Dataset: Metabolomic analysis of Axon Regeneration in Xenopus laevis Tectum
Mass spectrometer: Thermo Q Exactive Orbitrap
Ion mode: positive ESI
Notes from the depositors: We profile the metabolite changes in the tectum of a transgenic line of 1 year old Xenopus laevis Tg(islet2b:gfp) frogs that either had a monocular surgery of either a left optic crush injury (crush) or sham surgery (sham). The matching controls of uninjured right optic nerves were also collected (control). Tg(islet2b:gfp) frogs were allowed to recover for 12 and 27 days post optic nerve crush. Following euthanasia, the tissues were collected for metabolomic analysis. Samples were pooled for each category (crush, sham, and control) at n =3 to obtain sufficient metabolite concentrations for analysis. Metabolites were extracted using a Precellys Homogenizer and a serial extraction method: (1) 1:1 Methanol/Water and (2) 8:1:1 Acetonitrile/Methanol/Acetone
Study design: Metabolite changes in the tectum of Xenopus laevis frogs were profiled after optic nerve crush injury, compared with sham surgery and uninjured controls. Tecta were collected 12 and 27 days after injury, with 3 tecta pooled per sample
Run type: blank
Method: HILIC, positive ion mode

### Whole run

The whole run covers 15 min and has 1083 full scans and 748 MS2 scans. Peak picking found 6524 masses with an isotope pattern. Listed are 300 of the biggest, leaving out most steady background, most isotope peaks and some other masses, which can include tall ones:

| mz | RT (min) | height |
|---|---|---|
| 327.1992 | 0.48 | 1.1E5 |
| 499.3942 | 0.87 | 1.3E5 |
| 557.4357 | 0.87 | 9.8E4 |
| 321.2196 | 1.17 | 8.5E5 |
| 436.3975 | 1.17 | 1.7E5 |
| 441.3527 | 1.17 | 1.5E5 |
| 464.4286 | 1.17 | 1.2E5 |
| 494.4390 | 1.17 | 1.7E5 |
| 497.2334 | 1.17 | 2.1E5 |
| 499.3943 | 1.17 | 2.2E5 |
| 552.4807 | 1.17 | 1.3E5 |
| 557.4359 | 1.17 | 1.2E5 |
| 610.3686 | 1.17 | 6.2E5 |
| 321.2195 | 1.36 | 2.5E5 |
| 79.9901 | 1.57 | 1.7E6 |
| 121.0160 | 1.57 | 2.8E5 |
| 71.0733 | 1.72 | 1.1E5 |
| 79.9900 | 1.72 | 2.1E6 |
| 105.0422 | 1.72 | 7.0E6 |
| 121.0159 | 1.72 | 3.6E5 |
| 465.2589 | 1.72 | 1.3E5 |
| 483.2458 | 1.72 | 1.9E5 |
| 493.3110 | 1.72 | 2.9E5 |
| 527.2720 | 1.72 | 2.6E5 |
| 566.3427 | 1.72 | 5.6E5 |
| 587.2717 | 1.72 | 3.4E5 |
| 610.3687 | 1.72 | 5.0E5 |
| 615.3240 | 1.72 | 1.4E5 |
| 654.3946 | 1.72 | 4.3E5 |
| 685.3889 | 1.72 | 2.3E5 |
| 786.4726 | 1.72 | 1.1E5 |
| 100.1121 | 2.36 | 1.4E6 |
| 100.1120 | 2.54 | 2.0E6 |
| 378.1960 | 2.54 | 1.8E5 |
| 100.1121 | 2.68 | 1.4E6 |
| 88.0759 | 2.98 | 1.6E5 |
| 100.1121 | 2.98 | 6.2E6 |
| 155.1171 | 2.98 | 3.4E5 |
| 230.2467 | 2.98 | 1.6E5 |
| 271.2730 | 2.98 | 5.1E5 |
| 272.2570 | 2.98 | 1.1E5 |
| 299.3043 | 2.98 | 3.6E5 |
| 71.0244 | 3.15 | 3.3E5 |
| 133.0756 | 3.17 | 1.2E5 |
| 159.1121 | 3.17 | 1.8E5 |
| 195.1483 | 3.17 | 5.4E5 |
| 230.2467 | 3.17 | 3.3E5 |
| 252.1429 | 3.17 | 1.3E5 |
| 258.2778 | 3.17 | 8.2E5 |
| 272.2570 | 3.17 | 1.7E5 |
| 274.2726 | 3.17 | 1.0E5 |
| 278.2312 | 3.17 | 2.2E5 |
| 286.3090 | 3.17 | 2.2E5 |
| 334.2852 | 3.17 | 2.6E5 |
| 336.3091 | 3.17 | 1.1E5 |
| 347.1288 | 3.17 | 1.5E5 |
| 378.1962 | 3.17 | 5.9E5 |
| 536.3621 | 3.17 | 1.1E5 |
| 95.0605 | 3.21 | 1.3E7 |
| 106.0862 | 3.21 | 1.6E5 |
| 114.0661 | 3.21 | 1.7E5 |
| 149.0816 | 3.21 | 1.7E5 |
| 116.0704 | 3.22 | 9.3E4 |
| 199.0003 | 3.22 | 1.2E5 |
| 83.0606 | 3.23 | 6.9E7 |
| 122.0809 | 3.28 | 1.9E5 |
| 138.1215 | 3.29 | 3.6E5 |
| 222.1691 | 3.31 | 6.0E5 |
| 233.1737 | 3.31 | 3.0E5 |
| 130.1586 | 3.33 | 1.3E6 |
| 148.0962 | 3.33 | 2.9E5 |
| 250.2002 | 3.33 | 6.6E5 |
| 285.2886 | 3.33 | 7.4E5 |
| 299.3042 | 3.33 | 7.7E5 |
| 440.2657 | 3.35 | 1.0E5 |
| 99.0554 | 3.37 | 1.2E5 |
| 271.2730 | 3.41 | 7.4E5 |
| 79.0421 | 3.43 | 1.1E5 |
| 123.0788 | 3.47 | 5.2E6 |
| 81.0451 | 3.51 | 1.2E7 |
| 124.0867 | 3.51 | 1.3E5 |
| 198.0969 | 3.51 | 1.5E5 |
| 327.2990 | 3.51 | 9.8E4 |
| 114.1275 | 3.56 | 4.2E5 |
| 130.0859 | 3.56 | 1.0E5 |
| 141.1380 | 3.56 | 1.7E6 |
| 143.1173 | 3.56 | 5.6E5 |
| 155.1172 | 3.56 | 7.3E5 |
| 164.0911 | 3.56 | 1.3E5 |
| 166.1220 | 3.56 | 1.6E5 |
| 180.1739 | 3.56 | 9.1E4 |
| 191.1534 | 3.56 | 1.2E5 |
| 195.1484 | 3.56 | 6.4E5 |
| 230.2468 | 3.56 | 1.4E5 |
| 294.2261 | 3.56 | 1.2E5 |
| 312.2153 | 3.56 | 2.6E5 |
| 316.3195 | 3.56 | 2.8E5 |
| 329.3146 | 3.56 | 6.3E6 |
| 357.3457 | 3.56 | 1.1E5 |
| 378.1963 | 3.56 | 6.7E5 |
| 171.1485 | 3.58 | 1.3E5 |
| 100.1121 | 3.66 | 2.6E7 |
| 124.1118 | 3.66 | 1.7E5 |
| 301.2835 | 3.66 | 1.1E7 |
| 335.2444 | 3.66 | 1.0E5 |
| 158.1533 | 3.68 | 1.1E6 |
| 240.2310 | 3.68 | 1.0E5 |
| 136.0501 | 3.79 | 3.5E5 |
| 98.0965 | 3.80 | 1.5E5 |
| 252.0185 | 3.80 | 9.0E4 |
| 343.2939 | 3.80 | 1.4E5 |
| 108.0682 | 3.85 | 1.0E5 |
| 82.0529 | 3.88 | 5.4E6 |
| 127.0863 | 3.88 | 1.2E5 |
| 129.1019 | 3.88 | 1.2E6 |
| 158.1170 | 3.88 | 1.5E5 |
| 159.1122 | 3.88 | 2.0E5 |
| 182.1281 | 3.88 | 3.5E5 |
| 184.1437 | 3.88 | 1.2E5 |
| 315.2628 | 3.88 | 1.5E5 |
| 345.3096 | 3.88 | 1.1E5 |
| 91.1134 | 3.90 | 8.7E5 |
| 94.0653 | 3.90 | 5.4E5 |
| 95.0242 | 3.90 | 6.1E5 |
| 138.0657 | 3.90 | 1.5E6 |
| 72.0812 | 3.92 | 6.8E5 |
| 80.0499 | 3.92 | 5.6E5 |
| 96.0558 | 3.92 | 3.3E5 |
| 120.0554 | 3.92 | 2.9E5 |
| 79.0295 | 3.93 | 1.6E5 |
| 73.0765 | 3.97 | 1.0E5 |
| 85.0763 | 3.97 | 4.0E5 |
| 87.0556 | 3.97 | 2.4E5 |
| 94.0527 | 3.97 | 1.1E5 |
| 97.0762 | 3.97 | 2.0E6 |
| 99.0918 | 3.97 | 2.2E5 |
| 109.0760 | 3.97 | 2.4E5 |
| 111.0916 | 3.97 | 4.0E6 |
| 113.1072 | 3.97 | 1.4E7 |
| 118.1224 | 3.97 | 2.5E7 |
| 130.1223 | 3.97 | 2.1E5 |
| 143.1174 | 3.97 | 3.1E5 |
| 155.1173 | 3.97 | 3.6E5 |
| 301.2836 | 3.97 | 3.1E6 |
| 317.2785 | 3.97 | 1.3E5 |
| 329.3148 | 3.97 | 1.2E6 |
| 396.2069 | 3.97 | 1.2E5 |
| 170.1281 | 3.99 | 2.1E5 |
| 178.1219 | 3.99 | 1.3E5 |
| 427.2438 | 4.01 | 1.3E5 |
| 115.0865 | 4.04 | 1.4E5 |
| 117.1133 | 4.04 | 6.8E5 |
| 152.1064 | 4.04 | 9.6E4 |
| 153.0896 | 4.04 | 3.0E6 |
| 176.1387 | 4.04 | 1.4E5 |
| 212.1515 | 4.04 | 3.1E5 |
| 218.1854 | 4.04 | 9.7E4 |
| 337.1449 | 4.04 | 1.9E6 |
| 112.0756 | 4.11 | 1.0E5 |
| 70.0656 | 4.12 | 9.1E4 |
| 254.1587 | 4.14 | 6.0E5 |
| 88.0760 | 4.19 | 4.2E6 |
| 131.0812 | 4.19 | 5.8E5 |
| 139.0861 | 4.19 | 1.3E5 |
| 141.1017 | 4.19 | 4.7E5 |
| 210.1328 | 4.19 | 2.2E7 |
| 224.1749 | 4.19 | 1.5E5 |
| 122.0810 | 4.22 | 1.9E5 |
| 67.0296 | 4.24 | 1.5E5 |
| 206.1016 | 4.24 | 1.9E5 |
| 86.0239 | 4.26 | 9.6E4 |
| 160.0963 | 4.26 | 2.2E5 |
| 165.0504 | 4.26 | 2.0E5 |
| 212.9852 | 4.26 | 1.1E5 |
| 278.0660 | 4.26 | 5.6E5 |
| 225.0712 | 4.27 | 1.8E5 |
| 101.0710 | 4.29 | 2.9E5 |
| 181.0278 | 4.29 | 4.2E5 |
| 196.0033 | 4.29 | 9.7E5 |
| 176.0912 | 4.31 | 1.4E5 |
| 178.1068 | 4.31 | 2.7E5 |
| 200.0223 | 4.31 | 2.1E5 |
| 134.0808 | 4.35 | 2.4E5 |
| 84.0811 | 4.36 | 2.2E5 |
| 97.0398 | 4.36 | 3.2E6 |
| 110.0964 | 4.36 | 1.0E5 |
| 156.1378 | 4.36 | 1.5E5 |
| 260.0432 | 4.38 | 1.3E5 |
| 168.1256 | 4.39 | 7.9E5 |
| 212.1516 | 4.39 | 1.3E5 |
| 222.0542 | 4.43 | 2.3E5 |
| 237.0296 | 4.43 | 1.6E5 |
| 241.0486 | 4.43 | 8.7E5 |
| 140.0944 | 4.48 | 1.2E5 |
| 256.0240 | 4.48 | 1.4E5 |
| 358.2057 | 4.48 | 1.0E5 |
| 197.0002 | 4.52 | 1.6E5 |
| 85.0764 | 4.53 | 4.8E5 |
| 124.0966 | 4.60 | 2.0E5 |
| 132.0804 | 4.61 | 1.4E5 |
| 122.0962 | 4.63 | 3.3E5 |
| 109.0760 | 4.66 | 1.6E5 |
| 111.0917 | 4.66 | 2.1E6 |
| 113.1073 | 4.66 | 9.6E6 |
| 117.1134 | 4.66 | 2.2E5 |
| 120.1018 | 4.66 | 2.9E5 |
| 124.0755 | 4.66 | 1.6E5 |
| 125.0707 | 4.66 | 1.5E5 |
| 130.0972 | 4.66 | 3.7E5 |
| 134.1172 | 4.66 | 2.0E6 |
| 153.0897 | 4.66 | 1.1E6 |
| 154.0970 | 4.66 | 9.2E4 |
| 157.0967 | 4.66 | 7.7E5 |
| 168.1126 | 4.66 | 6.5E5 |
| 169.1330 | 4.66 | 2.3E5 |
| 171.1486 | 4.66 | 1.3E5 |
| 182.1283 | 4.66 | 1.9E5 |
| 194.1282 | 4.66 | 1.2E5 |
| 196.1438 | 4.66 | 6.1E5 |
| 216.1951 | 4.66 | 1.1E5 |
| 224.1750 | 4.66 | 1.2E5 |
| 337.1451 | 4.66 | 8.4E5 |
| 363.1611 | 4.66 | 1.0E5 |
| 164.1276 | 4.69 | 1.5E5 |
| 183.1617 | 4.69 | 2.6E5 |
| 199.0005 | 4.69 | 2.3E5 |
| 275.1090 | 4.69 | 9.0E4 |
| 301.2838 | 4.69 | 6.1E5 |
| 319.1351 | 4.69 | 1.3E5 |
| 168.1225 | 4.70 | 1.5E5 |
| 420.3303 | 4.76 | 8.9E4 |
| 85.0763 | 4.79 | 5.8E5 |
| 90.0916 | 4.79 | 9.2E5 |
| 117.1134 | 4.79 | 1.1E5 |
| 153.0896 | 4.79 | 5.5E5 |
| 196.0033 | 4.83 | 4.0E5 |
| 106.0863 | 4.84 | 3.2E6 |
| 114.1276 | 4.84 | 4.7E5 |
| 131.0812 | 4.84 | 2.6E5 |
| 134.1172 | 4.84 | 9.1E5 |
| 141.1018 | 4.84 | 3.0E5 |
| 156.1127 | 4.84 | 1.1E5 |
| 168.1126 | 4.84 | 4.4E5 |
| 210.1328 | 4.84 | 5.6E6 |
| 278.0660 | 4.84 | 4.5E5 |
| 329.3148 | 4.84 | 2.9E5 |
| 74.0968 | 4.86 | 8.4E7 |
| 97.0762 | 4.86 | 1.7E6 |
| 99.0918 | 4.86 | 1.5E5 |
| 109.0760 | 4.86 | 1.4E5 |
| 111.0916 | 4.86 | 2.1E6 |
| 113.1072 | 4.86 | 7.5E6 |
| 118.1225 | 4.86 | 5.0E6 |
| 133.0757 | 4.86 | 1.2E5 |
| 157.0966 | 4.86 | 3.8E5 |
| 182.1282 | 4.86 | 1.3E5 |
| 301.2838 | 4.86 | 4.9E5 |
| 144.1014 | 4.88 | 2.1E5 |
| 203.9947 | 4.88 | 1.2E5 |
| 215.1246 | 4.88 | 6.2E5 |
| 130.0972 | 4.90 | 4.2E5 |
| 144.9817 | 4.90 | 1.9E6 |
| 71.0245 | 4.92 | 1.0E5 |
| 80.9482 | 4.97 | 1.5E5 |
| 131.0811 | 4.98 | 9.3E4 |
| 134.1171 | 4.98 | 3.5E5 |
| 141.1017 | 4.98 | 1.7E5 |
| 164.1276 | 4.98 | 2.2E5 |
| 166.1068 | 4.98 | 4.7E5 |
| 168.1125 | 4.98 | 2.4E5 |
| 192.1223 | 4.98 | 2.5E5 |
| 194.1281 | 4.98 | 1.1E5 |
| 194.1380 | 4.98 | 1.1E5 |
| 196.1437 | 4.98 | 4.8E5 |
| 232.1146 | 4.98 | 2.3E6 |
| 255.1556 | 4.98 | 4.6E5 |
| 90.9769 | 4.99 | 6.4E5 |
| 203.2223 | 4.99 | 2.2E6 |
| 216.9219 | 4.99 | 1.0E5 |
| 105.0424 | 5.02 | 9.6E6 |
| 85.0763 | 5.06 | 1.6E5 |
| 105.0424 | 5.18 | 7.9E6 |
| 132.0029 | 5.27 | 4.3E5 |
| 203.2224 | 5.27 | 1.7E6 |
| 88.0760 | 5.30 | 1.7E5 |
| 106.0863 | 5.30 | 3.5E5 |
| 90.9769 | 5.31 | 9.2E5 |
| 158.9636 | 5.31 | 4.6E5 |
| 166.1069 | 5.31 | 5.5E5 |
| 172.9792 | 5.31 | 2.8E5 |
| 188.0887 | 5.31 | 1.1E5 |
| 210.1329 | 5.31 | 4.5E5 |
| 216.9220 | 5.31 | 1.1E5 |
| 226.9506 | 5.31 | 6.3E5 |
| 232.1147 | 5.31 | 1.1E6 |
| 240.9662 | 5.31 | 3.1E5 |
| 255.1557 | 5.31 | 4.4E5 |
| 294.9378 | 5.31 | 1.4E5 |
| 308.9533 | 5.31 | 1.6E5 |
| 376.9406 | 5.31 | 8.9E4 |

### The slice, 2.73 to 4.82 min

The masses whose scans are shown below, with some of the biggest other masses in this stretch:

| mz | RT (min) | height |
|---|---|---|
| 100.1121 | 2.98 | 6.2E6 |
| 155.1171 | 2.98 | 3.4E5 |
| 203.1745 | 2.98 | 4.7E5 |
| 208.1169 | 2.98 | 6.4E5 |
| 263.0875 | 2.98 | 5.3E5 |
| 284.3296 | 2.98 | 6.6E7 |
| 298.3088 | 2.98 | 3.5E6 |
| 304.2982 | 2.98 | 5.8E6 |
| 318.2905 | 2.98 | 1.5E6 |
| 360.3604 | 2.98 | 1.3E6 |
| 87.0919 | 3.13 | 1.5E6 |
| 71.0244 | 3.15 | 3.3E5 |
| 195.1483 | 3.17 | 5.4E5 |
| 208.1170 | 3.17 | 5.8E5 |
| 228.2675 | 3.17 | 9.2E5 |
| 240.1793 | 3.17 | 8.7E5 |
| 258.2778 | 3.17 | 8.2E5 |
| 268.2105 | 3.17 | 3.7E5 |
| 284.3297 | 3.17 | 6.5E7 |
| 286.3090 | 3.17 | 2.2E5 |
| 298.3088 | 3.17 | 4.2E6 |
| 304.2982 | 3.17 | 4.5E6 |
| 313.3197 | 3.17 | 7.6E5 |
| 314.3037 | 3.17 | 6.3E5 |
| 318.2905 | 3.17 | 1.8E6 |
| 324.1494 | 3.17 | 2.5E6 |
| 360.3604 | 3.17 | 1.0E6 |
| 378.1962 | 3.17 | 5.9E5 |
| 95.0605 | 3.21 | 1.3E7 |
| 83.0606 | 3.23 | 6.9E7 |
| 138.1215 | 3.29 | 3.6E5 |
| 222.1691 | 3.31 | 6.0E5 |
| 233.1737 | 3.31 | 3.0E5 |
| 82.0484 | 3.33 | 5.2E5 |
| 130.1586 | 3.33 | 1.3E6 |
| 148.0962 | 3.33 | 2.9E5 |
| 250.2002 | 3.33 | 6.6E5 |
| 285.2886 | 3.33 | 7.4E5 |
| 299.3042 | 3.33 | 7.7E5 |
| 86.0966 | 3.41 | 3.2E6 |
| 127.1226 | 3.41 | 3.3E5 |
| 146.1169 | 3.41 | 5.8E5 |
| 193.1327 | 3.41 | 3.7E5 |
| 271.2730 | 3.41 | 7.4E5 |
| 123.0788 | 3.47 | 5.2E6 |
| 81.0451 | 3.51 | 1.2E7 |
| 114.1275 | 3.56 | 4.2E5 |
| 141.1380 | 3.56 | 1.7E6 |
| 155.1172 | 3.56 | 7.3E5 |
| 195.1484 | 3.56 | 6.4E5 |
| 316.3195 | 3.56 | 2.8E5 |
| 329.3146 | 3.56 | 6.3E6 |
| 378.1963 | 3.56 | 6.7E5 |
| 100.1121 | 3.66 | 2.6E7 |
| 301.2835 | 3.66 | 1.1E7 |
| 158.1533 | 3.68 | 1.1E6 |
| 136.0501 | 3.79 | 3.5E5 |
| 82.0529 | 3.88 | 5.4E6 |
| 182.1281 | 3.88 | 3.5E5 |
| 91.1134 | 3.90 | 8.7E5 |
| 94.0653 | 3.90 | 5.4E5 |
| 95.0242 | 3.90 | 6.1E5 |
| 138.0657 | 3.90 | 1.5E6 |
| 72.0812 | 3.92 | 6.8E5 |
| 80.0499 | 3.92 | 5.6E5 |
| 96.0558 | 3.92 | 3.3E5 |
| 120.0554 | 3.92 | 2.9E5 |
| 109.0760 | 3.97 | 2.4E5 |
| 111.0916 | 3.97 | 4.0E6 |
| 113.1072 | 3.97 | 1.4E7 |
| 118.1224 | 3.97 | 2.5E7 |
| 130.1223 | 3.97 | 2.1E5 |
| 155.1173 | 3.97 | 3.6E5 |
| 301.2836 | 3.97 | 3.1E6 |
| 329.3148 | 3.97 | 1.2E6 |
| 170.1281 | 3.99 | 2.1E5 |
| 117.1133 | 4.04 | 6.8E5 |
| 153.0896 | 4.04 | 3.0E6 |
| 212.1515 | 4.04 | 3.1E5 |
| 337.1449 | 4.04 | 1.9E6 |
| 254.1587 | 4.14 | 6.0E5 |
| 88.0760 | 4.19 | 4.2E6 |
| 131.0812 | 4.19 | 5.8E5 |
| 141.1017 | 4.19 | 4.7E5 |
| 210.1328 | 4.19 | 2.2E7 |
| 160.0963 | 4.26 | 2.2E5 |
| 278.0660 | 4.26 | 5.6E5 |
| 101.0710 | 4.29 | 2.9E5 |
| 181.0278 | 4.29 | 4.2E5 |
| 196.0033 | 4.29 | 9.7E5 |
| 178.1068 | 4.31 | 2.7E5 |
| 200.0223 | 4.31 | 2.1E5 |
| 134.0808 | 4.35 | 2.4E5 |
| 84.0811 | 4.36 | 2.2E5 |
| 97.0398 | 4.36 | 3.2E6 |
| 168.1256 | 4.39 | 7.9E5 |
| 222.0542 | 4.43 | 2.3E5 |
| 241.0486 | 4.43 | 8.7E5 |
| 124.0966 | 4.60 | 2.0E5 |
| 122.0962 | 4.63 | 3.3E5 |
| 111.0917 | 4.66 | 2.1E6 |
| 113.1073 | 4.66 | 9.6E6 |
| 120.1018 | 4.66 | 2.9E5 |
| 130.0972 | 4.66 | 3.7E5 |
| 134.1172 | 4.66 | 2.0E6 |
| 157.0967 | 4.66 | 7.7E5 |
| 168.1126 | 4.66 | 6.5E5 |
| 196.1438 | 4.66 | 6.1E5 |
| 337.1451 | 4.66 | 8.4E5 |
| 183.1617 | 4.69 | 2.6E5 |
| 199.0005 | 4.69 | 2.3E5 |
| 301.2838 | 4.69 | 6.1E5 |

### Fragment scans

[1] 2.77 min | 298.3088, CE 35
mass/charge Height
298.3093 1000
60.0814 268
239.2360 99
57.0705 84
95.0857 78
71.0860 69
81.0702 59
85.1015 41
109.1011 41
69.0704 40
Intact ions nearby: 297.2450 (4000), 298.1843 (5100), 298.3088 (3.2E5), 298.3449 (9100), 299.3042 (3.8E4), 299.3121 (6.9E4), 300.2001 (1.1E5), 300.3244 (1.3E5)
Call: C19H40NO+; most likely C19H40NO as [M]+. No structure assigned. (p = 0.76).
Assigned peaks:
- 57.0705 = C4H9+
- 60.0814 = C3H10N+
- 69.0704 = C5H9+
- 71.0860 = C5H11+
- 81.0702 = C6H9+
- 85.1015 = C6H13+
- 95.0857 = C7H11+
- 109.1011 = C8H13+
- 239.2360 = C16H31O+ loss of C3H9N
- 298.3093 = C19H40NO+ precursor
Candidates for C19H40NO [M]+, with the chance of each:
- CCCCCCCCCCCCC(=O)CCC[N+](C)(C)C (in silico) (0.15)
- trimethyl(5-oxohexadecyl)azanium, CCCCCCCCCCCC(=O)CCCC[N+](C)(C)C (0.05)
- something else (0.80)

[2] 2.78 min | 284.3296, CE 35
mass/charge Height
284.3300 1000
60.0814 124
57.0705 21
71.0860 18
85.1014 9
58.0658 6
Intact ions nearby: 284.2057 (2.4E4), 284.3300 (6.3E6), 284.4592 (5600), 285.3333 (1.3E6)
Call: C19H42N+; most likely C19H42N as [M]+. No structure assigned. (p = 1.00).
Assigned peaks:
- 57.0705 = C4H9+
- 58.0658 = C3H8N+
- 60.0814 = C3H10N+
- 71.0860 = C5H11+
- 85.1014 = C6H13+
- 284.3300 = C19H42N+ precursor
Candidates for C19H42N [M]+, with the chance of each:
- cetrimonium, CCCCCCCCCCCCCCCC[N+](C)(C)C (0.14)
- something else (0.86)

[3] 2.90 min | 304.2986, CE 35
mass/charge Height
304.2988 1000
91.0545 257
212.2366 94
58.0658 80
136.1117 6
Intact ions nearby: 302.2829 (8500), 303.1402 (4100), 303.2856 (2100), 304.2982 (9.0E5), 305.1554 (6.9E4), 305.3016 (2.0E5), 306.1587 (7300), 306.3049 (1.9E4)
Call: Benzododecinium, CCCCCCCCCCCC[N+](C)(C)Cc1ccccc1 or a close isomer (C21H38N, [M]+). (p = 0.97). Likely class: Benzene and substituted derivatives.
Assigned peaks:
- 58.0658 = C3H8N+
- 91.0545 = C7H7+
- 212.2366 = C14H30N+ loss of C7H8
- 304.2988 = C21H38N+ precursor

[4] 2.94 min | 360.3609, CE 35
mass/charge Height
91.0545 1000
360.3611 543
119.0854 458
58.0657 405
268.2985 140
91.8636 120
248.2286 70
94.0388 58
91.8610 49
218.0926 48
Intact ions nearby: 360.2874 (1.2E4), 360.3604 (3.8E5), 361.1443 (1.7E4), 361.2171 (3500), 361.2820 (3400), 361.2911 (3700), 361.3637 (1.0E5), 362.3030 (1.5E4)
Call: C25H46N+; most likely C25H46N as [M]+. No structure assigned. (p = 0.93). Likely class: Benzene and substituted derivatives.
Assigned peaks:
- 58.0657 = C3H8N+
- 91.0545 = C7H7+
- 119.0854 = C9H11+
- 360.3611 = C25H46N+ precursor
Candidates for C25H46N [M]+, with the chance of each:
- (4-ethylphenyl)methyl-dimethyl-tetradecylazanium, CCCCCCCCCCCCCC[N+](C)(C)Cc1ccc(CC)cc1 (0.49)
- Cetalkonium, CCCCCCCCCCCCCCCC[N+](C)(C)Cc1ccccc1 (0.13)
- something else (0.38)

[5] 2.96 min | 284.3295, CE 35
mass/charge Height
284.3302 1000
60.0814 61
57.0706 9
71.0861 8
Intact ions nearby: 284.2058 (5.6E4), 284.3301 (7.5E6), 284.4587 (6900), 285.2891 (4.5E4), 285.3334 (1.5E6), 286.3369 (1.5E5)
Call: C19H42N+; most likely C19H42N as [M]+. No structure assigned. (p = 1.00). Likely class: Organonitrogen compounds.
Assigned peaks:
- 57.0706 = C4H9+
- 60.0814 = C3H10N+
- 71.0861 = C5H11+
- 284.3302 = C19H42N+ precursor
Candidates for C19H42N [M]+, with the chance of each:
- cetrimonium, CCCCCCCCCCCCCCCC[N+](C)(C)C (0.14)
- something else (0.86)

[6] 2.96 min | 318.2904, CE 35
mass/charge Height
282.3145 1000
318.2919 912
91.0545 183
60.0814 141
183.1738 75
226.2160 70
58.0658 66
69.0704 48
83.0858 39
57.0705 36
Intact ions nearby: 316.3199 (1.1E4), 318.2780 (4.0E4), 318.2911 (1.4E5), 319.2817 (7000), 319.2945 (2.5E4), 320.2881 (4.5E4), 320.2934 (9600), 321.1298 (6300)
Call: Tentative formulas, best first: C19H41ClN+ 0.18. Losses from the precursor: HCl to 282.3145.

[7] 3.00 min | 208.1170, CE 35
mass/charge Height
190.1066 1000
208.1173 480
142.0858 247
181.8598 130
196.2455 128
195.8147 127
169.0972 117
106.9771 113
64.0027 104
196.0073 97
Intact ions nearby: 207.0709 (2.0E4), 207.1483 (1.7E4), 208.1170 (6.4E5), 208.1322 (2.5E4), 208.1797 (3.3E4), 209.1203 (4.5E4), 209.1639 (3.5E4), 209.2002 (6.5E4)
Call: Composition C8H18NO5+; not identified further. (p = 0.92).
Assigned peaks:
- 142.0858 = C7H12NO2+
- 190.1066 = C8H16NO4+ loss of H2O
- 208.1173 = C8H18NO5+ precursor
Candidates for C8H17NO5 [M+H]+, with the chance of each:
- Miglitol, OCCN1CC(O)C(O)C(O)C1CO (0.29)
- 2-(ethylamino)-1,4,5,6-tetrahydroxyhexan-3-one, CCNC(CO)C(=O)C(O)C(O)CO (0.05)
- 4-(ethylamino)-2,3,5,6-tetrahydroxyhexanal, CCNC(C(O)CO)C(O)C(O)C=O (0.04)
- something else (0.62)

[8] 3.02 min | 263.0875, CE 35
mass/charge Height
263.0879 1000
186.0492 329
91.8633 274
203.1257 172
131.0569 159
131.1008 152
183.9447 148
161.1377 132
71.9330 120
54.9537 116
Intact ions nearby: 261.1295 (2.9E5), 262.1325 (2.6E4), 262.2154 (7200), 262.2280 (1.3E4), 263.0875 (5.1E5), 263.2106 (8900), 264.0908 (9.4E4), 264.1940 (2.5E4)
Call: Ion formula probably C18H15S+. A better scan would help confirm this.

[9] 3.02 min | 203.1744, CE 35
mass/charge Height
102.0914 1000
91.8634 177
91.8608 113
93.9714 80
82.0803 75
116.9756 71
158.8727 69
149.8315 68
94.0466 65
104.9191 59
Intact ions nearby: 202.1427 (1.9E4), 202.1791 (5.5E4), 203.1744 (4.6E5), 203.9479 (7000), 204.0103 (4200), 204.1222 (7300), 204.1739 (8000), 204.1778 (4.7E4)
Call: The ion at 102.0914 would be the monomer if this is a proton-bound dimer. Tentative formulas, best first: C10H23N2O2+ 0.16.

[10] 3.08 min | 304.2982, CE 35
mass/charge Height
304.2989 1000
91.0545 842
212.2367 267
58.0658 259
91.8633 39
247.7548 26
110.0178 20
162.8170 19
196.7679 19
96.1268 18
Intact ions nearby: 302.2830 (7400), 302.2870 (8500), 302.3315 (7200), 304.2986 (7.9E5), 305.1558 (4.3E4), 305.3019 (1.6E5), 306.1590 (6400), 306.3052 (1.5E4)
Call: Benzododecinium, CCCCCCCCCCCC[N+](C)(C)Cc1ccccc1 or a close isomer (C21H38N, [M]+). (p = 0.96).
Assigned peaks:
- 58.0658 = C3H8N+
- 91.0545 = C7H7+
- 212.2367 = C14H30N+ loss of C7H8
- 304.2989 = C21H38N+ precursor

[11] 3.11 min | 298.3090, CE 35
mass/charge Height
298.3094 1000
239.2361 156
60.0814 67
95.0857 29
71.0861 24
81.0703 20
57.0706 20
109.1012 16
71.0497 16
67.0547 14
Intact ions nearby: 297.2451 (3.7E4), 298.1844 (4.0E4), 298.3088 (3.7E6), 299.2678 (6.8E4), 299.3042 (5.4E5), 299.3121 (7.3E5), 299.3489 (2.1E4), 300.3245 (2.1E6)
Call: C19H40NO+; most likely C19H40NO as [M]+. No structure assigned. (p = 0.76).
Assigned peaks:
- 57.0706 = C4H9+
- 60.0814 = C3H10N+
- 67.0547 = C5H7+
- 71.0497 = C4H7O+
- 71.0861 = C5H11+
- 81.0703 = C6H9+
- 95.0857 = C7H11+
- 109.1012 = C8H13+
- 239.2361 = C16H31O+ loss of C3H9N
- 298.3094 = C19H40NO+ precursor
Candidates for C19H40NO [M]+, with the chance of each:
- CCCCCCCCCCCCC(=O)CCC[N+](C)(C)C (in silico) (0.15)
- trimethyl(5-oxohexadecyl)azanium, CCCCCCCCCCCC(=O)CCCC[N+](C)(C)C (0.05)
- something else (0.80)

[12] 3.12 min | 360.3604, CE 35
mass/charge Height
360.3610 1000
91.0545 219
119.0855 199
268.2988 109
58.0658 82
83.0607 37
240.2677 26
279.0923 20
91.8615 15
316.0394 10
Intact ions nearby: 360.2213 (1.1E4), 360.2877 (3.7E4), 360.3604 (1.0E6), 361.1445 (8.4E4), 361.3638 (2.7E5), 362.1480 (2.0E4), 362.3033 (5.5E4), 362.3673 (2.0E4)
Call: C25H46N+; most likely C25H46N as [M]+. No structure assigned. (p = 0.95). Likely class: Benzene and substituted derivatives.
Assigned peaks:
- 58.0658 = C3H8N+
- 91.0545 = C7H7+
- 119.0855 = C9H11+
- 240.2677 = C16H34N+
- 268.2988 = C18H38N+ loss of C7H8
- 360.3610 = C25H46N+ precursor
Candidates for C25H46N [M]+, with the chance of each:
- (4-ethylphenyl)methyl-dimethyl-tetradecylazanium, CCCCCCCCCCCCCC[N+](C)(C)Cc1ccc(CC)cc1 (0.49)
- Cetalkonium, CCCCCCCCCCCCCCCC[N+](C)(C)Cc1ccccc1 (0.13)
- something else (0.38)

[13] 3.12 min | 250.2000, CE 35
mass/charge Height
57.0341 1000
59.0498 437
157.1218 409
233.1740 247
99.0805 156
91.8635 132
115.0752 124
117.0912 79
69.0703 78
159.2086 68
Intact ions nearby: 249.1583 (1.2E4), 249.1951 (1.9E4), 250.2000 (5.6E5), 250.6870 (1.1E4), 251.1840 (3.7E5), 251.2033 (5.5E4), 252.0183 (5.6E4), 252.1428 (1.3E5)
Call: C12H28NO4+; most likely C12H24O4 as [M+NH4]+. No structure assigned. (p = 0.84).
Assigned peaks:
- 57.0341 = C3H5O+
- 59.0498 = C3H7O+
- 69.0703 = C5H9+
- 99.0805 = C6H11O+
- 115.0752 = C6H11O2+
- 117.0912 = C6H13O2+
- 157.1218 = C9H17O2+
- 233.1740 = C12H25O4+ loss of NH3

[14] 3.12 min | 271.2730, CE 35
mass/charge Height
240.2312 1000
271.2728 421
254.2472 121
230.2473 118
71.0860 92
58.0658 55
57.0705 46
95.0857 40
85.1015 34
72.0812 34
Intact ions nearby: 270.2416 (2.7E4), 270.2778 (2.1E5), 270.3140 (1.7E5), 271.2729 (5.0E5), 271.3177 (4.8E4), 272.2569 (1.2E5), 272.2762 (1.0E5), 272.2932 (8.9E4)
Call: C16H35N2O+; most likely C16H34N2O as [M+H]+. No structure assigned. (p = 0.96).
Assigned peaks:
- 57.0705 = C4H9+
- 58.0658 = C3H8N+
- 71.0860 = C5H11+
- 95.0857 = C7H11+
- 230.2473 = C14H32NO+ loss of C2H3N
- 240.2312 = C15H30NO+ loss of CH5N
- 254.2472 = C16H32NO+ loss of NH3
- 271.2728 = C16H35N2O+ precursor

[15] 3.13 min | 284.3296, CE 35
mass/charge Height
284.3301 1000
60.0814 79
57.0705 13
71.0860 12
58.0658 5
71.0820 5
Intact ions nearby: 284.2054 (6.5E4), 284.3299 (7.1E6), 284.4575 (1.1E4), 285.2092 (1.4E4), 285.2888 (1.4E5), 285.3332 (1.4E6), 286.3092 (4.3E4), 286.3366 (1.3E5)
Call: C19H42N+; most likely C19H42N as [M]+. No structure assigned. (p = 0.85). Likely class: Organonitrogen compounds.
Assigned peaks:
- 57.0705 = C4H9+
- 58.0658 = C3H8N+
- 60.0814 = C3H10N+
- 71.0860 = C5H11+
- 284.3301 = C19H42N+ precursor

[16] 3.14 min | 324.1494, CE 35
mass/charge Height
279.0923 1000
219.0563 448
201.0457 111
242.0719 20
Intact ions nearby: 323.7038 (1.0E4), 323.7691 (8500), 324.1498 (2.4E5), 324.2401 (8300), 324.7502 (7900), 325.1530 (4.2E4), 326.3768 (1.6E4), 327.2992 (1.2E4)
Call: Ion formula probably C20H23NOP+. (p = 0.59).
Assigned peaks:
- 201.0457 = C12H10OP+
- 279.0923 = C18H16OP+ loss of C2H7N

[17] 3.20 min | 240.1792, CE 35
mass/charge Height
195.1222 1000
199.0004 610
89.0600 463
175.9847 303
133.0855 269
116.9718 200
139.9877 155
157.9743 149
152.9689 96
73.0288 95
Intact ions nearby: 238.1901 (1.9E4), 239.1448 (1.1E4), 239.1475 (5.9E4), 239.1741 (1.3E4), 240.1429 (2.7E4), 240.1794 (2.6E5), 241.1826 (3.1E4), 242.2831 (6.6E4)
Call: C10H26NO5+; most likely C10H22O5 as [M+NH4]+. No structure assigned. Much of the strong signal is not assigned to this ion.

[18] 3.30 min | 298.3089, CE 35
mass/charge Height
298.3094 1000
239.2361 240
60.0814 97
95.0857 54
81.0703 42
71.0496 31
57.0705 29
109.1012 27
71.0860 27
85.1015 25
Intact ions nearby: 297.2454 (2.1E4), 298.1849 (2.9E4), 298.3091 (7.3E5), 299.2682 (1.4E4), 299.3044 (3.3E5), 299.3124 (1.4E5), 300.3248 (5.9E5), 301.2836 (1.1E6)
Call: C19H40NO+; most likely C19H40NO as [M]+. No structure assigned. (p = 0.76).
Assigned peaks:
- 57.0705 = C4H9+
- 60.0814 = C3H10N+
- 71.0496 = C4H7O+
- 71.0860 = C5H11+
- 81.0703 = C6H9+
- 85.1015 = C6H13+
- 95.0857 = C7H11+
- 109.1012 = C8H13+
- 239.2361 = C16H31O+ loss of C3H9N
- 298.3094 = C19H40NO+ precursor
Candidates for C19H40NO [M]+, with the chance of each:
- CCCCCCCCCCCCC(=O)CCC[N+](C)(C)C (in silico) (0.15)
- trimethyl(5-oxohexadecyl)azanium, CCCCCCCCCCCC(=O)CCCC[N+](C)(C)C (0.05)
- something else (0.80)

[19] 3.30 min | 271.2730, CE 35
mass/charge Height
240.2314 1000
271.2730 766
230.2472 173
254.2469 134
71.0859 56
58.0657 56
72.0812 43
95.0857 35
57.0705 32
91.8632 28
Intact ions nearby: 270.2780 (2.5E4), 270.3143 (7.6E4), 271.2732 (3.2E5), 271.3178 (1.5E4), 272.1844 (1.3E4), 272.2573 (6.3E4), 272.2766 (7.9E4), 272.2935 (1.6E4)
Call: [M+H]+ of C16H34N2O; a weak lead is N-[3-(methylamino)propyl]dodecanamide, CCCCCCCCCCCC(=O)NCCCNC or something close to it. (p = 0.63).
Assigned peaks:
- 58.0657 = C3H8N+
- 71.0859 = C5H11+
- 72.0812 = C4H10N+
- 230.2472 = C14H32NO+ loss of C2H3N
- 240.2314 = C15H30NO+ loss of CH5N
- 254.2469 = C16H32NO+ loss of NH3
- 271.2730 = C16H35N2O+ precursor

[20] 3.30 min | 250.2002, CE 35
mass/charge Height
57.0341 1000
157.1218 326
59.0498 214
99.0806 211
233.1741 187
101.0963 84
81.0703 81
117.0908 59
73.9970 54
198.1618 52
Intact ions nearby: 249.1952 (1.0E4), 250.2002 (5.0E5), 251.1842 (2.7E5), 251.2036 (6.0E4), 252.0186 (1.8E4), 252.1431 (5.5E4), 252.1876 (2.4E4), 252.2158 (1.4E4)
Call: C12H28NO4+; most likely C12H24O4 as [M+NH4]+. No structure assigned. (p = 0.85).
Assigned peaks:
- 57.0341 = C3H5O+
- 59.0498 = C3H7O+
- 81.0703 = C6H9+
- 99.0806 = C6H11O+
- 101.0963 = C6H13O+
- 117.0908 = C6H13O2+
- 157.1218 = C9H17O2+
- 233.1741 = C12H25O4+ loss of NH3

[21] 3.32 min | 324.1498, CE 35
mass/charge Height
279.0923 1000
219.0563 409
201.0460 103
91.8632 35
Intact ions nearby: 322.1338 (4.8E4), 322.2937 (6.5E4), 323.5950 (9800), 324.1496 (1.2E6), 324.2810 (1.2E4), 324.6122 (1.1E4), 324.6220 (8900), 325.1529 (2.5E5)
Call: Ion formula probably C20H23NOP+. (p = 0.59).
Assigned peaks:
- 201.0460 = C12H10OP+
- 279.0923 = C18H16OP+ loss of C2H7N

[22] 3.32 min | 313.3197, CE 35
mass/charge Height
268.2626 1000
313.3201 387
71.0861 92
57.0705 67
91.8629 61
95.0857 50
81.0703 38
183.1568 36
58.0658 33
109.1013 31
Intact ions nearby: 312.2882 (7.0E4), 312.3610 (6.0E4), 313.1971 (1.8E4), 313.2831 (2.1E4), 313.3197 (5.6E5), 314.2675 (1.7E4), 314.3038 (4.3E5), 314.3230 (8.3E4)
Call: C19H41N2O+; most likely C19H40N2O as [M+H]+. No structure assigned. (p = 0.84).
Assigned peaks:
- 57.0705 = C4H9+
- 71.0861 = C5H11+
- 95.0857 = C7H11+
- 268.2626 = C17H34NO+ loss of C2H7N
- 313.3201 = C19H41N2O+ precursor
Candidates for C19H40N2O [M+H]+, with the chance of each:
- N-[3-(dimethylamino)propyl]tetradecanamide, CCCCCCCCCCCCCC(=O)NCCCN(C)C (0.13)
- something else (0.87)

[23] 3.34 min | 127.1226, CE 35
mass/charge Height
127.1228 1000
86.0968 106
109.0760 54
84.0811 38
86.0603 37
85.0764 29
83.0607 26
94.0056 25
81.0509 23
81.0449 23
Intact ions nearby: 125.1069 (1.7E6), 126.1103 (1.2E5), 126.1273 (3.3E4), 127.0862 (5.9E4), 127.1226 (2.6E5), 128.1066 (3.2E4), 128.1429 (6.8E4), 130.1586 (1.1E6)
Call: Ion formula probably C7H15N2+.

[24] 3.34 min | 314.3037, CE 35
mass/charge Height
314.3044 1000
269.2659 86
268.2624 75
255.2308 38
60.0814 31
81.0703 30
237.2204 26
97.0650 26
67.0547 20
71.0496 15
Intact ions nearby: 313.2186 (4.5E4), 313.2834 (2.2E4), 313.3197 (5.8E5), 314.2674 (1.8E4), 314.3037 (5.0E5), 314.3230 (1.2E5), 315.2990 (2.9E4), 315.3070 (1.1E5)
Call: C19H40NO2+; most likely C19H40NO2 as [M]+. No structure assigned. (p = 0.80).
Assigned peaks:
- 60.0814 = C3H10N+
- 67.0547 = C5H7+
- 71.0496 = C4H7O+
- 81.0703 = C6H9+
- 97.0650 = C6H9O+
- 237.2204 = C16H29O+
- 255.2308 = C16H31O2+ loss of C3H9N
- 268.2624 = C17H34NO+ loss of C2H6O
- 314.3044 = C19H40NO2+ precursor

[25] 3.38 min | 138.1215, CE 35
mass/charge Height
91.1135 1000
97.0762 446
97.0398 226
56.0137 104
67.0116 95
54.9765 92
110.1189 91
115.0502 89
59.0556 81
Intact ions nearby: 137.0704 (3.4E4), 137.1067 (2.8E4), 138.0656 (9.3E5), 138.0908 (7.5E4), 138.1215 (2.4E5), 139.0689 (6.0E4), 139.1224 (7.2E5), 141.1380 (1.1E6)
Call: Unknown. The spectrum may be mixed.

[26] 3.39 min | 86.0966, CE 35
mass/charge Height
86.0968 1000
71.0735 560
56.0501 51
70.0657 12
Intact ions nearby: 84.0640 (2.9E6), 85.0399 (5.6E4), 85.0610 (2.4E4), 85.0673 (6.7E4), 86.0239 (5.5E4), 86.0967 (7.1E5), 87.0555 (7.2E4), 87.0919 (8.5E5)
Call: Ion formula probably C5H12N+. (p = 0.84).
Assigned peaks:
- 56.0501 = C3H6N+ loss of C2H6
- 86.0968 = C5H12N+ precursor
Candidates, with the chance of each:
- n,n,n-trimethylethenaminium, C=C[N+](C)(C)C as [M]+ (0.17)
- diethyl(methanidylidene)azanium, [CH-]=[N+](CC)CC as [M+H]+ (0.07)
- N-ethenyl-N-methylethanamine, C=CN(C)CC as [M+H]+ (0.03)
- something else (0.73)

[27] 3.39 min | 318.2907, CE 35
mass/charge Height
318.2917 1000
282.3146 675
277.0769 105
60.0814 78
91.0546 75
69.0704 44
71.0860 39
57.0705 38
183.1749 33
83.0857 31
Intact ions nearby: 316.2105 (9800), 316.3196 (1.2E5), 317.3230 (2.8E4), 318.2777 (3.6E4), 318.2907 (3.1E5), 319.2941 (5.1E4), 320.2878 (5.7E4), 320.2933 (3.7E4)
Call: Tentative formulas, best first: C19H41ClN+ 0.10. Losses from the precursor: HCl to 282.3146.

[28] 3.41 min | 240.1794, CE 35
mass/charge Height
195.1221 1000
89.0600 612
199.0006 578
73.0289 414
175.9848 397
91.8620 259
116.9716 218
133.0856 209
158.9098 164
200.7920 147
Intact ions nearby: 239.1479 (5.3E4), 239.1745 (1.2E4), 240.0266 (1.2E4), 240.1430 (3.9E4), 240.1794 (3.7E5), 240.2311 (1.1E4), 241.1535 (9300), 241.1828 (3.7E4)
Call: Ion formula probably C10H26NO5+. The call may need more than this one scan. Much of the strong signal is not assigned to this ion.

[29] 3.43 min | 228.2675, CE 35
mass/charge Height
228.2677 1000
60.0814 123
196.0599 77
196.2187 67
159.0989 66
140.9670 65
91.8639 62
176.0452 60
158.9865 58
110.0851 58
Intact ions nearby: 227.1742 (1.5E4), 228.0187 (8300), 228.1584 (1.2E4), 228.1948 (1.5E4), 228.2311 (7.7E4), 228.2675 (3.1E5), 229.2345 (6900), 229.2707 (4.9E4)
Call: Ion formula probably C15H34N+.

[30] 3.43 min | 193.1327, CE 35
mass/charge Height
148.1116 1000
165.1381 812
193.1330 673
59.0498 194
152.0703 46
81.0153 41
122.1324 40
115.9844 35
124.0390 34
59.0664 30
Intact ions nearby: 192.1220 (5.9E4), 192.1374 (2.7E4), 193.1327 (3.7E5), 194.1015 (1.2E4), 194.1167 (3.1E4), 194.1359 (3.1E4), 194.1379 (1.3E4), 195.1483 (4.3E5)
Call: Ion formula probably C11H17N2O+. (p = 0.79).
Assigned peaks:
- 59.0498 = C3H7O+
- 148.1116 = C10H14N+ loss of CH3NO
- 165.1381 = C10H17N2+ loss of CO
- 193.1330 = C11H17N2O+ precursor

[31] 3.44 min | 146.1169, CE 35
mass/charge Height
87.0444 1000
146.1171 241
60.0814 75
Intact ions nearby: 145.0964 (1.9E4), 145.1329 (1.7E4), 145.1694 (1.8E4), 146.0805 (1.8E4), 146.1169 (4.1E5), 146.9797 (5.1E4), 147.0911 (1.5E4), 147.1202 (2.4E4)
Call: Tentatively Acetylcholine, CC(=O)OCC[N+](C)(C)C (C7H16NO2, [M]+). (p = 0.52). Likely class: Organonitrogen compounds.
Assigned peaks:
- 60.0814 = C3H10N+ loss of C4H6O2
- 87.0444 = C4H7O2+ loss of C3H9N
- 146.1171 = C7H16NO2+ precursor
Candidates for C7H16NO2 [M]+, with the chance of each:
- Acetylcholine, CC(=O)OCC[N+](C)(C)C (0.52)
- Deoxycarnitine, C[N+](C)(C)CCCC(=O)O (0.05)
- something else (0.43)

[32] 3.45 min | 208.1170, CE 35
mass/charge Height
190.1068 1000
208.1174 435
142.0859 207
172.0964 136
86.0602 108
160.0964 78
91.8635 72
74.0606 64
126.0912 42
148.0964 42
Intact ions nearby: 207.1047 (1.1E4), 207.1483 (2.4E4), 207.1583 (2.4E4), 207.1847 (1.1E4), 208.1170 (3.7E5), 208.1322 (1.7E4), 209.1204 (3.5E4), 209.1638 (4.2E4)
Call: C8H18NO5+; most likely C8H17NO5 as [M+H]+. No structure assigned. (p = 0.98).
Assigned peaks:
- 74.0606 = C3H8NO+
- 86.0602 = C4H8NO+
- 126.0912 = C7H12NO+
- 142.0859 = C7H12NO2+
- 148.0964 = C6H14NO3+ loss of C2H4O2
- 160.0964 = C7H14NO3+ loss of CH4O2
- 172.0964 = C8H14NO3+ loss of 2 H2O
- 190.1068 = C8H16NO4+ loss of H2O
- 208.1174 = C8H18NO5+ precursor
Candidates for C8H17NO5 [M+H]+, with the chance of each:
- 2-[bis(2-hydroxyethyl)amino]-3-hydroxybutanoic acid, CC(O)C(C(=O)O)N(CCO)CCO (0.26)
- Miglitol, OCCN1CC(O)C(O)C(O)C1CO (0.06)
- something else (0.68)

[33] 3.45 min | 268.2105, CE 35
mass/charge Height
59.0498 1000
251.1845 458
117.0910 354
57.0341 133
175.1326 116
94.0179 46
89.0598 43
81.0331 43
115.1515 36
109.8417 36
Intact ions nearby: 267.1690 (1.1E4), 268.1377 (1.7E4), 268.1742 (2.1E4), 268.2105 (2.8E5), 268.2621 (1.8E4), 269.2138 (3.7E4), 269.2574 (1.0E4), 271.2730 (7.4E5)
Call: C12H30NO5+; most likely C12H26O5 as [M+NH4]+. No structure assigned. (p = 0.98). Likely class: Organooxygen compounds.
Assigned peaks:
- 57.0341 = C3H5O+
- 59.0498 = C3H7O+
- 81.0331 = C5H5O+
- 89.0598 = C4H9O2+
- 117.0910 = C6H13O2+
- 175.1326 = C9H19O3+
- 251.1845 = C12H27O5+ loss of NH3
Candidates for C12H26O5 [M+NH4]+, with the chance of each:
- 3-[3-[3-(3-hydroxypropoxy)propoxy]propoxy]propan-1-ol, OCCCOCCCOCCCOCCCO (0.48)
- Tetrapropylene glycol, CC(O)COC(C)COC(C)COC(C)CO (0.23)
- something else (0.29)

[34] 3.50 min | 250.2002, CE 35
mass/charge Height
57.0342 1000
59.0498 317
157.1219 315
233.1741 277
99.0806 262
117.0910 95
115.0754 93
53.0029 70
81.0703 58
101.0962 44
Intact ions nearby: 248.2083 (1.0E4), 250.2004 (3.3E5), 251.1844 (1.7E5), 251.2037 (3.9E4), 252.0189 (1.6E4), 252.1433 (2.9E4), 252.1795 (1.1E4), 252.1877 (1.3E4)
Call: C12H28NO4+; most likely C12H24O4 as [M+NH4]+. No structure assigned. (p = 0.86).
Assigned peaks:
- 53.0029 = C3HO+
- 57.0342 = C3H5O+
- 59.0498 = C3H7O+
- 81.0703 = C6H9+
- 99.0806 = C6H11O+
- 101.0962 = C6H13O+
- 115.0754 = C6H11O2+
- 117.0910 = C6H13O2+
- 157.1219 = C9H17O2+
- 233.1741 = C12H25O4+ loss of NH3

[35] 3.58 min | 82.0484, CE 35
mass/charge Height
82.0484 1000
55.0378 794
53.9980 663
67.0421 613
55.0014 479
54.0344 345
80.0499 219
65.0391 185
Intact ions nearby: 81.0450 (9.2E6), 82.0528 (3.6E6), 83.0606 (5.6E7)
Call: Losses from the precursor: HCN to 55.0378. The spectrum may be mixed.

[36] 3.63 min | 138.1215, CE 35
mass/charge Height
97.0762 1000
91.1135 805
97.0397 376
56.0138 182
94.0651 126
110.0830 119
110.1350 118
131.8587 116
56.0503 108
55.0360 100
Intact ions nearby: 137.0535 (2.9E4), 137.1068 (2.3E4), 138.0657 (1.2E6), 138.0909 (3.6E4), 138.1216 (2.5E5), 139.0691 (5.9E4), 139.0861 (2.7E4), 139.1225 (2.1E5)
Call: No confident match or formula. The spectrum may be mixed.

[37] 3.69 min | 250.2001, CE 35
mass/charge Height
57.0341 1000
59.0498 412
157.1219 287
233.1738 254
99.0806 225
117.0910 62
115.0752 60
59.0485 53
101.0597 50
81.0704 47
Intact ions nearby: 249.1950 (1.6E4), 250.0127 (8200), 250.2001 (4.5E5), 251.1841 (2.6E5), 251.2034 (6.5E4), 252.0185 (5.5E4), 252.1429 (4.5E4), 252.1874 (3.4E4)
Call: C12H28NO4+; most likely C12H24O4 as [M+NH4]+. No structure assigned. (p = 0.84).
Assigned peaks:
- 57.0341 = C3H5O+
- 59.0485 = C3H7O+
- 59.0498 = C3H7O+
- 81.0704 = C6H9+
- 99.0806 = C6H11O+
- 101.0597 = C5H9O2+
- 115.0752 = C6H11O2+
- 117.0910 = C6H13O2+
- 157.1219 = C9H17O2+
- 233.1738 = C12H25O4+ loss of NH3

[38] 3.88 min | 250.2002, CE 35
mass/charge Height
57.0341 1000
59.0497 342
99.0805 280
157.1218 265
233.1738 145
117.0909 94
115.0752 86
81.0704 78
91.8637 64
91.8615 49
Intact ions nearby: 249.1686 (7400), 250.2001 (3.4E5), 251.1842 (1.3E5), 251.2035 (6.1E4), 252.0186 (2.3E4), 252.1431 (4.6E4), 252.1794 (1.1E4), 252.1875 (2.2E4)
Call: C12H28NO4+; most likely C12H24O4 as [M+NH4]+. No structure assigned. (p = 0.86).
Assigned peaks:
- 57.0341 = C3H5O+
- 59.0497 = C3H7O+
- 81.0704 = C6H9+
- 99.0805 = C6H11O+
- 115.0752 = C6H11O2+
- 117.0909 = C6H13O2+
- 157.1218 = C9H17O2+
- 233.1738 = C12H25O4+ loss of NH3

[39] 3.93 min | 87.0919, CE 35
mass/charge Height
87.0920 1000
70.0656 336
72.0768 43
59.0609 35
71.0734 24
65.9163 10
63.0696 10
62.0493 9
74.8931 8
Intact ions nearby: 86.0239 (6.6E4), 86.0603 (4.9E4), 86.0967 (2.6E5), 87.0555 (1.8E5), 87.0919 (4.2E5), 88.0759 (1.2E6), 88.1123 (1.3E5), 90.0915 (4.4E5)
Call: Composition C4H11N2+; not identified further. (p = 0.91).
Assigned peaks:
- 59.0609 = C2H7N2+ loss of C2H4
- 70.0656 = C4H8N+ loss of NH3
- 87.0920 = C4H11N2+ precursor
Candidates for C4H10N2 [M+H]+, with the chance of each:
- 3-iminobutan-2-amine, CC(=N)C(C)N (0.09)
- 2-methylcyclopropane-1,1-diamine, CC1CC1(N)N (0.04)
- something else (0.87)

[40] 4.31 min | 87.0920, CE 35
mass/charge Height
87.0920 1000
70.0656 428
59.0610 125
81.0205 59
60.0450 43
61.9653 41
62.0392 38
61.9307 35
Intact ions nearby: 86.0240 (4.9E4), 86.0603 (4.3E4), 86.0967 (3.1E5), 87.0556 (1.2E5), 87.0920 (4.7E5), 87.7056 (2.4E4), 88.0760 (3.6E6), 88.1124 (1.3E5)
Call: Losses from the precursor: NH3 to 70.0656, C2H4 to 59.0610.

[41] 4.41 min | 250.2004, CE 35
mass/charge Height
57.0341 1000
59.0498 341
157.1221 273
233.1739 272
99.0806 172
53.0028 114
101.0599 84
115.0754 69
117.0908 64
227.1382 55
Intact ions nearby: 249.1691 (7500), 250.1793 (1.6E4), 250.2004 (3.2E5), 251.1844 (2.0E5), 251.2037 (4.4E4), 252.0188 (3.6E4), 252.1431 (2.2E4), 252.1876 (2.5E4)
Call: C12H28NO4+; most likely C12H24O4 as [M+NH4]+. No structure assigned. (p = 0.86).
Assigned peaks:
- 53.0028 = C3HO+
- 57.0341 = C3H5O+
- 59.0498 = C3H7O+
- 99.0806 = C6H11O+
- 101.0599 = C5H9O2+
- 115.0754 = C6H11O2+
- 117.0908 = C6H13O2+
- 157.1221 = C9H17O2+
- 233.1739 = C12H25O4+ loss of NH3

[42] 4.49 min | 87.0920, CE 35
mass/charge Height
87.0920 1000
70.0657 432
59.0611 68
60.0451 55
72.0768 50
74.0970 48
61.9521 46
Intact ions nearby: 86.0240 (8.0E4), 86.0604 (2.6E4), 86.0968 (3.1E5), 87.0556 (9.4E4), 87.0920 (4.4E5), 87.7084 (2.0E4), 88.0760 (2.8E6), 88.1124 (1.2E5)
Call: Losses from the precursor: NH3 to 70.0657, C2H4 to 59.0611.

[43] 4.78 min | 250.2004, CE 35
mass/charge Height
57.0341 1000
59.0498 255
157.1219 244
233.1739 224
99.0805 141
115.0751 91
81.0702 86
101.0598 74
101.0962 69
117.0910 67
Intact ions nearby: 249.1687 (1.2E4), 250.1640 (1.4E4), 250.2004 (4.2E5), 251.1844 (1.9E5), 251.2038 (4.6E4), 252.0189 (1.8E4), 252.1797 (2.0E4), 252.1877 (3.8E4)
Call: C12H28NO4+; most likely C12H24O4 as [M+NH4]+. No structure assigned. (p = 0.85).
Assigned peaks:
- 57.0341 = C3H5O+
- 59.0498 = C3H7O+
- 81.0702 = C6H9+
- 99.0805 = C6H11O+
- 101.0598 = C5H9O2+
- 101.0962 = C6H13O+
- 115.0751 = C6H11O2+
- 117.0910 = C6H13O2+
- 157.1219 = C9H17O2+
- 233.1739 = C12H25O4+ loss of NH3

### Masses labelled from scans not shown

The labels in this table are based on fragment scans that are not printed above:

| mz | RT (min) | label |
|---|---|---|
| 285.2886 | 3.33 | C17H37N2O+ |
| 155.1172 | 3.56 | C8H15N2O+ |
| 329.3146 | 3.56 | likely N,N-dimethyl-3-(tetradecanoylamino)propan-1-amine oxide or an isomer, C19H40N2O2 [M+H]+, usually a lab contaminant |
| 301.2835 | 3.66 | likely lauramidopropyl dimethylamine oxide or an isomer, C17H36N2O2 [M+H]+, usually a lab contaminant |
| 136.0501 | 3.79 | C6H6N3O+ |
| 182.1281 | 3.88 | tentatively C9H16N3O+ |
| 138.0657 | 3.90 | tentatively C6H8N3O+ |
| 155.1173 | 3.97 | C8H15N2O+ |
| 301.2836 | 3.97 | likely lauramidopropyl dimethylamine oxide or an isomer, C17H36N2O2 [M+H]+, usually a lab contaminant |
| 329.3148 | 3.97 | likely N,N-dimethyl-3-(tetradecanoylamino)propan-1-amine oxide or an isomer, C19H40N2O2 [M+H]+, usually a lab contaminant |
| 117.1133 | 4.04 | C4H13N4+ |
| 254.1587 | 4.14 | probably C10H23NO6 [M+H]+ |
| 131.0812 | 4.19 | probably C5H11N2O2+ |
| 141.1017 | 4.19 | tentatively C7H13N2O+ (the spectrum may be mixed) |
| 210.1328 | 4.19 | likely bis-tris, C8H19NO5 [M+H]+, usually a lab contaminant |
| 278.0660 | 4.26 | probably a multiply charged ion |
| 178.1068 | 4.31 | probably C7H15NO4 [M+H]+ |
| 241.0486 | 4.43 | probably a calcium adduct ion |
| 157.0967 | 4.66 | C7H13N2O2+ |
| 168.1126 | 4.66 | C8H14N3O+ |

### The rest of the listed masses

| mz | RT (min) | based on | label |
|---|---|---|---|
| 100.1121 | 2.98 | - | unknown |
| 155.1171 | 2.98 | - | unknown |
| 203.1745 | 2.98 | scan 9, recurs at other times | unknown (perhaps background, or a peak's tail) |
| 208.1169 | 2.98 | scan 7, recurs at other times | C8H18NO5+ (perhaps background, or a peak's tail) |
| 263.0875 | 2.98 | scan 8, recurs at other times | tentatively C18H15S+ (perhaps background, or a peak's tail) |
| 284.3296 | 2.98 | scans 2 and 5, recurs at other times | probably C19H42N [M]+ (perhaps background, or a peak's tail) |
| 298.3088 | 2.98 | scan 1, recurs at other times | probably C19H40NO [M]+ (perhaps background, or a peak's tail) |
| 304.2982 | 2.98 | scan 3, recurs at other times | Benzododecinium or an isomer, C21H38N [M]+, usually a lab contaminant (perhaps background, or a peak's tail) |
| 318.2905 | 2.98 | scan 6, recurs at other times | unknown (perhaps background, or a peak's tail) |
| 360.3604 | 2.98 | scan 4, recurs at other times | probably C25H46N [M]+ (perhaps background, or a peak's tail) |
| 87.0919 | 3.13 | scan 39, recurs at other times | C4H11N2+ (perhaps background, or a peak's tail) |
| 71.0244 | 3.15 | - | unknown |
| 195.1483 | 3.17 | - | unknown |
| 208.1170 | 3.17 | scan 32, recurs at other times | probably C8H17NO5 [M+H]+ (perhaps background, or a peak's tail) |
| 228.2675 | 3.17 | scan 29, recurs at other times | tentatively C15H34N+ (perhaps background, or a peak's tail) |
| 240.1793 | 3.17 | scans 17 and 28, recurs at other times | probably C10H22O5 [M+NH4]+ (the spectrum may be mixed) (perhaps background, or a peak's tail) |
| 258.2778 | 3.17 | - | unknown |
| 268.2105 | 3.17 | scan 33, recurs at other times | probably C12H26O5 [M+NH4]+ (perhaps background, or a peak's tail) |
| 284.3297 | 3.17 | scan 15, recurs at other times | probably C19H42N [M]+ (perhaps background, or a peak's tail) |
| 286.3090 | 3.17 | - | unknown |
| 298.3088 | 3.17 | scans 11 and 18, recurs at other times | probably C19H40NO [M]+ (perhaps background, or a peak's tail) |
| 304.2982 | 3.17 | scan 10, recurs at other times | Benzododecinium or an isomer, C21H38N [M]+, usually a lab contaminant (perhaps background, or a peak's tail) |
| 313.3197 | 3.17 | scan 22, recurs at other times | probably C19H40N2O [M+H]+ (perhaps background, or a peak's tail) |
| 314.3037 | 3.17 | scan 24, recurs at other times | probably C19H40NO2 [M]+ (perhaps background, or a peak's tail) |
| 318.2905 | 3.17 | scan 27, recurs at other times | unknown (perhaps background, or a peak's tail) |
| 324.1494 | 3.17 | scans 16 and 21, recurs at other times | tentatively C20H23NOP+ (perhaps background, or a peak's tail) |
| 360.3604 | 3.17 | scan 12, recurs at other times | probably C25H46N [M]+ (perhaps background, or a peak's tail) |
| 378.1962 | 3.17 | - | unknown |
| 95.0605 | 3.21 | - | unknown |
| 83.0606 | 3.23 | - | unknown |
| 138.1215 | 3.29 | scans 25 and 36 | unknown |
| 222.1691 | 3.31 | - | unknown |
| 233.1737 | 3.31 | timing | probably [M+H]+ of the molecule that gives 250.2002 (C12H24O4) |
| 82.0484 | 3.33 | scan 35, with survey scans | probably an isotope peak of 81.0451 |
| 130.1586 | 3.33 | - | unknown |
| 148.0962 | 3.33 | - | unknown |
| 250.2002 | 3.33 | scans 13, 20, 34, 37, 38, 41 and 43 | probably C12H24O4 [M+NH4]+ |
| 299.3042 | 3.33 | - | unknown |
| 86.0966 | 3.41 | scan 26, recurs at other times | tentatively C5H12N+ (perhaps background, or a peak's tail) |
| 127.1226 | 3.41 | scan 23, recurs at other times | tentatively C7H15N2+ (perhaps background, or a peak's tail) |
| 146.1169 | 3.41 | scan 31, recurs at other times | tentatively Acetylcholine, C7H16NO2 [M]+ (perhaps background, or a peak's tail) |
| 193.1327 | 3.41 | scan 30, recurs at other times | tentatively C11H17N2O+ (perhaps background, or a peak's tail) |
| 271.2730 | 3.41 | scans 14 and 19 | tentatively N-[3-(methylamino)propyl]dodecanamide or an isomer, C16H34N2O [M+H]+, usually a lab contaminant |
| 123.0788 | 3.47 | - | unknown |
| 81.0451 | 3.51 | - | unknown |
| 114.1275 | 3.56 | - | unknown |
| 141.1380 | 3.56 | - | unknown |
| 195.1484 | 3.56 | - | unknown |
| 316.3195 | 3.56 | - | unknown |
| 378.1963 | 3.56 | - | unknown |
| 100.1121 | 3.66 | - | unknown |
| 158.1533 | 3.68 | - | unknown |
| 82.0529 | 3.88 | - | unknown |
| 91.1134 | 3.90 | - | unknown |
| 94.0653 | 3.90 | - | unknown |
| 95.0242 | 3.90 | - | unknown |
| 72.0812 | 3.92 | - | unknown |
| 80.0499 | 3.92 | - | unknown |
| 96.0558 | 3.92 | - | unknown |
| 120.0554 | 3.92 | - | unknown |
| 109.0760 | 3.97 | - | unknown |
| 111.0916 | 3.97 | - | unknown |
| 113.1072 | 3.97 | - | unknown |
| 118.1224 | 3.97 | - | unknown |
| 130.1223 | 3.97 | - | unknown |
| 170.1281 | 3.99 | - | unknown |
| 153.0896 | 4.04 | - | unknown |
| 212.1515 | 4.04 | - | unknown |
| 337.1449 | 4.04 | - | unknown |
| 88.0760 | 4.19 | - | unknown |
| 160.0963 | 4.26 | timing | probably [M+H-H2O]+ of the molecule that gives 178.1068 (C7H15NO4) |
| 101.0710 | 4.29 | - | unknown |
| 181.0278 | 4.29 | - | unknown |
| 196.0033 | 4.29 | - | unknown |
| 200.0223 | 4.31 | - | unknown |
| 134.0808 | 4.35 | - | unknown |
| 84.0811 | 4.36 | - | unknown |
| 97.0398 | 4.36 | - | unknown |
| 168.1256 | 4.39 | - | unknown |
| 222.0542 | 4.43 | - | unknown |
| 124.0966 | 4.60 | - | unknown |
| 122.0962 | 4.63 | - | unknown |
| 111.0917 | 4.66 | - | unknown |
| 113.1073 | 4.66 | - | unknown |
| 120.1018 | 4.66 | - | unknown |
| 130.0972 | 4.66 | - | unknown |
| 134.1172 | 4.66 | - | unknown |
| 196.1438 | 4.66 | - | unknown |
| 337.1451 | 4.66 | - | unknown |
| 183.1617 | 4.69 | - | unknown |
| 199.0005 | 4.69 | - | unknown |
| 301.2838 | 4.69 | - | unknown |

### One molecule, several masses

- At 3.33 min, 2 masses probably come from one molecule, C12H24O4: 250.2002 [M+NH4]+ and 233.1737 [M+H]+.
- At 4.31 min, 2 masses probably come from one molecule, C7H15NO4: 178.1068 [M+H]+ and 160.0963 [M+H-H2O]+.